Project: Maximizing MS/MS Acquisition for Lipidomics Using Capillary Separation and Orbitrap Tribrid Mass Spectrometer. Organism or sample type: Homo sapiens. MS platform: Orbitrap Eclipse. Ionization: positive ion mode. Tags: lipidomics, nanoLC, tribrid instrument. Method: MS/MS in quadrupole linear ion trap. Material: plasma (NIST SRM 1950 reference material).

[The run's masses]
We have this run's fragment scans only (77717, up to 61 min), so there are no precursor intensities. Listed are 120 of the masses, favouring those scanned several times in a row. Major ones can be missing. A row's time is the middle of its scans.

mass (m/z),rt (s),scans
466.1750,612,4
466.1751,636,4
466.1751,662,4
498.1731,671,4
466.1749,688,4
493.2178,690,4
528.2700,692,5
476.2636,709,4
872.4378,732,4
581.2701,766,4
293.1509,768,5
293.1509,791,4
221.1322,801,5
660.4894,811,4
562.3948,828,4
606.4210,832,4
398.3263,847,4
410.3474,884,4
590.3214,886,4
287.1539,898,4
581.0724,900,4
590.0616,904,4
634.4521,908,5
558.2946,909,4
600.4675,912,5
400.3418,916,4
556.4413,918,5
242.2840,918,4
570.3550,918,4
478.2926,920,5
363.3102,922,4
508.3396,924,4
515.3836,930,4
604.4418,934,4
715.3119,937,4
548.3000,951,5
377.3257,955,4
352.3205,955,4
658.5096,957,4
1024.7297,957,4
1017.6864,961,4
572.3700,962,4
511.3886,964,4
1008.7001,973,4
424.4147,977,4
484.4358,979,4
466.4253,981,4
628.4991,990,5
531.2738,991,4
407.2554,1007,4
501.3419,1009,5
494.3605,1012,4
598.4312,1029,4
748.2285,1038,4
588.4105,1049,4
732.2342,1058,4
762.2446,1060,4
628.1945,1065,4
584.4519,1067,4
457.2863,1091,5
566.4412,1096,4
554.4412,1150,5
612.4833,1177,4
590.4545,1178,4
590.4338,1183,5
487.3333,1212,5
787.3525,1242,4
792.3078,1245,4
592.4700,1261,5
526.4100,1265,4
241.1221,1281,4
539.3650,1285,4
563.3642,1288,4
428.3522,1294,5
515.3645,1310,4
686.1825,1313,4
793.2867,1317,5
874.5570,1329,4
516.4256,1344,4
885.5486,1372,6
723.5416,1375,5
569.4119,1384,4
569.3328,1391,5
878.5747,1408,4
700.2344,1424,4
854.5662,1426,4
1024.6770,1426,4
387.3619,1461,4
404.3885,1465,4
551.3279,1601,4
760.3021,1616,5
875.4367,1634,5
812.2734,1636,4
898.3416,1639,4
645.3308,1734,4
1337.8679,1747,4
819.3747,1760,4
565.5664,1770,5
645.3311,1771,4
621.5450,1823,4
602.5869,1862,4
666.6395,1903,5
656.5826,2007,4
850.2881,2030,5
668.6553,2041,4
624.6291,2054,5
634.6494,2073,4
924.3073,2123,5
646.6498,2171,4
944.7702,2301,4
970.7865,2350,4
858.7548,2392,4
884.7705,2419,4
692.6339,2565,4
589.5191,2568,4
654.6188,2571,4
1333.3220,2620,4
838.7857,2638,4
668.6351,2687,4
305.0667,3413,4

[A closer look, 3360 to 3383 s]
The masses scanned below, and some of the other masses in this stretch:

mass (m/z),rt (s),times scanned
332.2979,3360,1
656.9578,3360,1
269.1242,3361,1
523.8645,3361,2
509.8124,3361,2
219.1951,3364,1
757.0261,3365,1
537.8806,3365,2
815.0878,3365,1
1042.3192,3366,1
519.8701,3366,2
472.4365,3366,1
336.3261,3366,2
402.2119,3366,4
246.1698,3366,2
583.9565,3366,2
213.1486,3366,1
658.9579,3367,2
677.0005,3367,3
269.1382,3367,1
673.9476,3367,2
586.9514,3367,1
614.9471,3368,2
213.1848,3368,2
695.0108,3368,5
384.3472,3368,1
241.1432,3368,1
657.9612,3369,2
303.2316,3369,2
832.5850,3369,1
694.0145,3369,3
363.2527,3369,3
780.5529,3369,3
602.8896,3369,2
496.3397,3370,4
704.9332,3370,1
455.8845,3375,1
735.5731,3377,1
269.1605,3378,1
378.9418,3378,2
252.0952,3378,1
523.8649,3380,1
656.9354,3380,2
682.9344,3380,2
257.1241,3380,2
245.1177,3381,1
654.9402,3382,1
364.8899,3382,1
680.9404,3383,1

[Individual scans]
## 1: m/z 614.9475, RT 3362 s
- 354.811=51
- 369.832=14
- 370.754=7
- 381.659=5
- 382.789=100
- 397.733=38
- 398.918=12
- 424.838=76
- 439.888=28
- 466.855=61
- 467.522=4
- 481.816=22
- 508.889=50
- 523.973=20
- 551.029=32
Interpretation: Likely inorganic or metal-containing ion. Confidence 0.65.

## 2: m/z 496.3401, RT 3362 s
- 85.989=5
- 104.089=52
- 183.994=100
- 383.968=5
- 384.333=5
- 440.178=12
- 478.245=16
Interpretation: Tentative composition C24H51NO7P+.

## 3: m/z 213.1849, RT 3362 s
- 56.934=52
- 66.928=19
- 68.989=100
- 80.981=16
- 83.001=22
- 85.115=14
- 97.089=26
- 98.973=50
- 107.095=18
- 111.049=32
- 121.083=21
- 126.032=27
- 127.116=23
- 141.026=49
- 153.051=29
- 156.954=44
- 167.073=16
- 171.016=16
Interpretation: Tentative composition C13H25O2+. Some main peaks are unassigned, so the spectrum may be mixed.

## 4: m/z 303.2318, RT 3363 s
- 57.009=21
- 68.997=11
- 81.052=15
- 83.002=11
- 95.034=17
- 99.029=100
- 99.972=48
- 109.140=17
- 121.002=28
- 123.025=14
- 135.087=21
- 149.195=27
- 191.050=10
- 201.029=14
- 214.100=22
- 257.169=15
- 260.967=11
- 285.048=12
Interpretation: Tentative composition C20H31O2+. Some main peaks are unassigned, so the spectrum may be mixed.

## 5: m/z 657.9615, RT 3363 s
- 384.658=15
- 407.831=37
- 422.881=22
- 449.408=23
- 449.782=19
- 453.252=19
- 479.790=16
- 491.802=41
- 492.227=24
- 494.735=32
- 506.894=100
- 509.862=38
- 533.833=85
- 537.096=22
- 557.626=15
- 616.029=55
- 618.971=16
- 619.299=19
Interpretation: Likely inorganic or metal-containing ion. Confidence 0.65.

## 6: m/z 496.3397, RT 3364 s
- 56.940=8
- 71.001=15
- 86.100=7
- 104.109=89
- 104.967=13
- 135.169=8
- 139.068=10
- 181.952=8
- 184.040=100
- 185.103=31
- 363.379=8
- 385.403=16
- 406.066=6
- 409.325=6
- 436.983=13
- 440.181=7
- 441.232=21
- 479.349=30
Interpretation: Tentative composition C24H51NO7P+. Some main peaks are unassigned, so the spectrum may be mixed.

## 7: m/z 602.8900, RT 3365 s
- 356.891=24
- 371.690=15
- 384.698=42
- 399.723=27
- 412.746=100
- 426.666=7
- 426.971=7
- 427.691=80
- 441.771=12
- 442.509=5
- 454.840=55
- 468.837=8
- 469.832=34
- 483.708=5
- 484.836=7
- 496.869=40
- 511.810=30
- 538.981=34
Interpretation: Likely inorganic or metal-containing ion. Confidence 0.65.

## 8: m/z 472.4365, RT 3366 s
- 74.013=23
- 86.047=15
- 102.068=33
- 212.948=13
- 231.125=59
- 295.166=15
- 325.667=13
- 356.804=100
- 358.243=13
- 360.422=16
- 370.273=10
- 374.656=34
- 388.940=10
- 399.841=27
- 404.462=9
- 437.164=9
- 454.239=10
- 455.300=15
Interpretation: Tentative composition C28H58NO4+. Some main peaks are unassigned, so the spectrum may be mixed.

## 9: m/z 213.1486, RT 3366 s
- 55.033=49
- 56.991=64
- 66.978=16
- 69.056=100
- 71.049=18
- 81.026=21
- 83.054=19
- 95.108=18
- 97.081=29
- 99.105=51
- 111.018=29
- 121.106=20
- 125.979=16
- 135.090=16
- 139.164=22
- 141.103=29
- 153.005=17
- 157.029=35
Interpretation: Tentative composition C12H21O3+. This spectrum alone may not be enough to confirm it. Some main peaks are unassigned, so the spectrum may be mixed.

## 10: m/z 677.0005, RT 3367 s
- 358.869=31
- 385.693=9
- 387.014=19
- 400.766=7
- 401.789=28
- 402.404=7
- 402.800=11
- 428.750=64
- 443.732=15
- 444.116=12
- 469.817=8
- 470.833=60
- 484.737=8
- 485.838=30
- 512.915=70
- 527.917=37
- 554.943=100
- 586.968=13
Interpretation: Likely inorganic or metal-containing ion. Confidence 0.65.

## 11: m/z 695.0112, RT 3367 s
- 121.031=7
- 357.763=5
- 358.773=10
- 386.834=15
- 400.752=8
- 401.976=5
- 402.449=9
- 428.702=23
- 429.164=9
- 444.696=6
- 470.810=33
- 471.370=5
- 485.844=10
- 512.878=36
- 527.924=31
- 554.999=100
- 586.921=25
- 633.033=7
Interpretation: Likely inorganic or metal-containing ion. Confidence 0.65.

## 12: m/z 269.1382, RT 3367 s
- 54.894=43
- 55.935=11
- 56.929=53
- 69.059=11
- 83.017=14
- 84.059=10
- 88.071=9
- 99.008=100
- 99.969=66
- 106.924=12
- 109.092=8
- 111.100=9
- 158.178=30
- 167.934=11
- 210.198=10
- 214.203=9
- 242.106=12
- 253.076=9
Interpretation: Tentative composition C14H21O5+. Some main peaks are unassigned, so the spectrum may be mixed.

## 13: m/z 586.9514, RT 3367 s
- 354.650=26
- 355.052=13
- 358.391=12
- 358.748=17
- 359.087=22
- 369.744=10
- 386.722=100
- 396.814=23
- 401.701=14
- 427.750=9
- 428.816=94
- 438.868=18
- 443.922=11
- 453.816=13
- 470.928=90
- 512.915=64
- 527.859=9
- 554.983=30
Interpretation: Likely inorganic or metal-containing ion. Confidence 0.65.

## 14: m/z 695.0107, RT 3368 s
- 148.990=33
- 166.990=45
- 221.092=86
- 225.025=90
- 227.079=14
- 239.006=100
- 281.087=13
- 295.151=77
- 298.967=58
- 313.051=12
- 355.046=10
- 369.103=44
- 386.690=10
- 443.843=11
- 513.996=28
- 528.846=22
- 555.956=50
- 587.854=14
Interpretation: Likely inorganic or metal-containing ion. A better scan would help confirm this. Confidence 0.78.

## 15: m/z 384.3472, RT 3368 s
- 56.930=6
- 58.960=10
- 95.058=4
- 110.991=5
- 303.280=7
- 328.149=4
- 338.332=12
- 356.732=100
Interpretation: Tentative composition C23H46NO3+. Some main peaks are unassigned, so the spectrum may be mixed.

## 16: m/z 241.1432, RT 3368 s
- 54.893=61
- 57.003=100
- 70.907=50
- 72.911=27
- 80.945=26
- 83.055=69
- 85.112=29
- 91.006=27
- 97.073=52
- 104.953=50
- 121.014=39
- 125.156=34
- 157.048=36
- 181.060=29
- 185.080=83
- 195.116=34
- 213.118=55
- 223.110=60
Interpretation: Precursor loses C4H8 to 185.080. No formula scored well. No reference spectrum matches.

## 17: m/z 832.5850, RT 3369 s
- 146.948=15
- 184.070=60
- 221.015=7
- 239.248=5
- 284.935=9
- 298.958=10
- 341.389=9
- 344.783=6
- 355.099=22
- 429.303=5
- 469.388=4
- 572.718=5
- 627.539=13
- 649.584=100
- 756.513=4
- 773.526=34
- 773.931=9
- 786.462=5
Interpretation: Tentative composition C48H83NO8P+.

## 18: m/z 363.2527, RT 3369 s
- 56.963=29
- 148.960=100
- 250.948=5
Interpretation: Composition C22H35O4+; not identified further. A better scan would help confirm this. Some main peaks are unassigned, so the spectrum may be mixed.

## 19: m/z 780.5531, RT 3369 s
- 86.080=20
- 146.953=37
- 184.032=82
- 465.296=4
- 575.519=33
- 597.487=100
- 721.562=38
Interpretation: Tentatively the lipid PC 36:5 (C44H79NO8P, [M]+).

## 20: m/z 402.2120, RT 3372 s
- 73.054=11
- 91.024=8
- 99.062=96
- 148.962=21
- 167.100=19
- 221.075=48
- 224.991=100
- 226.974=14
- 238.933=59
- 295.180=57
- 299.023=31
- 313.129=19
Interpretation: Likely siloxane background ion. A better scan would help confirm this. Confidence 0.93.

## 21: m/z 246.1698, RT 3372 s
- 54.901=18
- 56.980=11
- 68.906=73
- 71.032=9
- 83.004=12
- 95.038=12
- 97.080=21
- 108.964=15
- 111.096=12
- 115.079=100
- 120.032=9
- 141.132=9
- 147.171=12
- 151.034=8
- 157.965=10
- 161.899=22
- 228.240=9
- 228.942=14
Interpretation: Tentative composition C12H24NO4+. Some main peaks are unassigned, so the spectrum may be mixed.

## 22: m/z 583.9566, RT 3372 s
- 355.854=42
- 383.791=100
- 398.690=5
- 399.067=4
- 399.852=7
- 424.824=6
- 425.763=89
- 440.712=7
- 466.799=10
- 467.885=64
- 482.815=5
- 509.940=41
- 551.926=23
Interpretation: Likely inorganic or metal-containing ion. Confidence 0.65.

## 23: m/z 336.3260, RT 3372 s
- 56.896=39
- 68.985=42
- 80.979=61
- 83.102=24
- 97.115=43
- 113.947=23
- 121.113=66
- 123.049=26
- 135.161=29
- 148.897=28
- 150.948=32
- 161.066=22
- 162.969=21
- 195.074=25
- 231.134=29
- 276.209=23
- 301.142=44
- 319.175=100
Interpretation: No formula scored well. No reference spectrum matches.

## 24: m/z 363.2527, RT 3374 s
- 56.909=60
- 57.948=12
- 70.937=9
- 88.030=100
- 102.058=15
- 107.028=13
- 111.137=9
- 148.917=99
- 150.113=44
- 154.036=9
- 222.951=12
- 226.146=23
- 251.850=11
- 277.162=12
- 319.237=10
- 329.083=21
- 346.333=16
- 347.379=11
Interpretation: Tentative composition C22H35O4+. Some main peaks are unassigned, so the spectrum may be mixed.

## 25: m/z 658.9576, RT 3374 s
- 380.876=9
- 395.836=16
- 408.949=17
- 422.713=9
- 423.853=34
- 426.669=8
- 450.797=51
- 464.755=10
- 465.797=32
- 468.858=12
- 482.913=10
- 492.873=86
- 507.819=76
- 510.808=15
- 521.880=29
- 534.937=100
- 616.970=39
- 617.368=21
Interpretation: Likely inorganic or metal-containing ion. Confidence 0.65.

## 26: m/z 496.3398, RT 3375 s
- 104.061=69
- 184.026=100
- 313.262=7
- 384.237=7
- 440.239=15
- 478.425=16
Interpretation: Tentative composition C24H51NO7P+. A better scan would help confirm this. Some main peaks are unassigned, so the spectrum may be mixed.

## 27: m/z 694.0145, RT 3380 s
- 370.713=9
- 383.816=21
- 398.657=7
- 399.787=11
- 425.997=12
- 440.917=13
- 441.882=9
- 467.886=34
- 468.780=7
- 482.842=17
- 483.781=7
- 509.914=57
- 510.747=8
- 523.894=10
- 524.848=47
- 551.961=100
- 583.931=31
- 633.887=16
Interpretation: Likely inorganic or metal-containing ion. Confidence 0.65.

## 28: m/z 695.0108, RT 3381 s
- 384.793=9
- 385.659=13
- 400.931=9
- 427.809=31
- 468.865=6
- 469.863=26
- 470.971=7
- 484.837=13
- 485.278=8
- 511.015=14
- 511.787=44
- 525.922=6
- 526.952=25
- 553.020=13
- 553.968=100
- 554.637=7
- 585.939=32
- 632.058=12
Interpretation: Likely inorganic or metal-containing ion. Confidence 0.65.

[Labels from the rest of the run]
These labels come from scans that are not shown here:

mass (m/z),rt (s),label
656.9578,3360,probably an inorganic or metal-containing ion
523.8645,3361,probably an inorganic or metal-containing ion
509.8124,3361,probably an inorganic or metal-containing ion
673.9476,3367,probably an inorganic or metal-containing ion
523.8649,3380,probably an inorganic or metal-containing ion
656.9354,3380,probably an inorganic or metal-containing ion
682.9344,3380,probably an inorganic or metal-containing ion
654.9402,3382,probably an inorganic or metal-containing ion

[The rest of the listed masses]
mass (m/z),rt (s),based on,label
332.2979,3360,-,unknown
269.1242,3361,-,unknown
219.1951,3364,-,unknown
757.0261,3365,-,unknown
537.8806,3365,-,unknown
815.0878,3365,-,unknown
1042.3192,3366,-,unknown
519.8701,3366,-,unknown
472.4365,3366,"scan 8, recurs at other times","tentatively C28H58NO4+ (the spectrum may be mixed) (perhaps background, or a peak's tail)"
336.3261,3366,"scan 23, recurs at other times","unknown (perhaps background, or a peak's tail)"
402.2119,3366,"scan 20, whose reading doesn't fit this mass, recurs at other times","unknown (perhaps background, or a peak's tail)"
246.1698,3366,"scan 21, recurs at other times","tentatively C12H24NO4+ (the spectrum may be mixed) (perhaps background, or a peak's tail)"
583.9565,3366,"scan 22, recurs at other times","probably an inorganic or metal-containing ion (perhaps background, or a peak's tail)"
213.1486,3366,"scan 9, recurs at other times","tentatively C12H21O3+ (the spectrum may be mixed) (perhaps background, or a peak's tail)"
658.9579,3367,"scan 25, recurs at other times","probably an inorganic or metal-containing ion (perhaps background, or a peak's tail)"
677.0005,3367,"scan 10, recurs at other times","probably an inorganic or metal-containing ion (perhaps background, or a peak's tail)"
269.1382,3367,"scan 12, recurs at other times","tentatively C14H21O5+ (the spectrum may be mixed) (perhaps background, or a peak's tail)"
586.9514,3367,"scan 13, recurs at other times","probably an inorganic or metal-containing ion (perhaps background, or a peak's tail)"
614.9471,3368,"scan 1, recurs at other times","probably an inorganic or metal-containing ion (perhaps background, or a peak's tail)"
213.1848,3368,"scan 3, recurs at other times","tentatively C13H25O2+ (the spectrum may be mixed) (perhaps background, or a peak's tail)"
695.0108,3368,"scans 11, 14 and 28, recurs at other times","probably an inorganic or metal-containing ion (perhaps background, or a peak's tail)"
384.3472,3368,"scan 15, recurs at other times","tentatively C23H46NO3+ (the spectrum may be mixed) (perhaps background, or a peak's tail)"
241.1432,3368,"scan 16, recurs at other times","unknown (perhaps background, or a peak's tail)"
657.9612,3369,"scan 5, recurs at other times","probably an inorganic or metal-containing ion (perhaps background, or a peak's tail)"
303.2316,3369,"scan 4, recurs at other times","tentatively C20H31O2+ (the spectrum may be mixed) (perhaps background, or a peak's tail)"
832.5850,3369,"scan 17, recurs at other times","tentatively C48H83NO8P+ (perhaps background, or a peak's tail)"
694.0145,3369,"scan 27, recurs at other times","probably an inorganic or metal-containing ion (perhaps background, or a peak's tail)"
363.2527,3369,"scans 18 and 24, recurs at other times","probably C22H35O4+ (the spectrum may be mixed) (perhaps background, or a peak's tail)"
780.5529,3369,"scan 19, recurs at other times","tentatively PC 36:5, C44H79NO8P [M]+ (perhaps background, or a peak's tail)"
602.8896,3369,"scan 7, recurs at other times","probably an inorganic or metal-containing ion (perhaps background, or a peak's tail)"
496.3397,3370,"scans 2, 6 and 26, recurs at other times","tentatively C24H51NO7P+ (perhaps background, or a peak's tail)"
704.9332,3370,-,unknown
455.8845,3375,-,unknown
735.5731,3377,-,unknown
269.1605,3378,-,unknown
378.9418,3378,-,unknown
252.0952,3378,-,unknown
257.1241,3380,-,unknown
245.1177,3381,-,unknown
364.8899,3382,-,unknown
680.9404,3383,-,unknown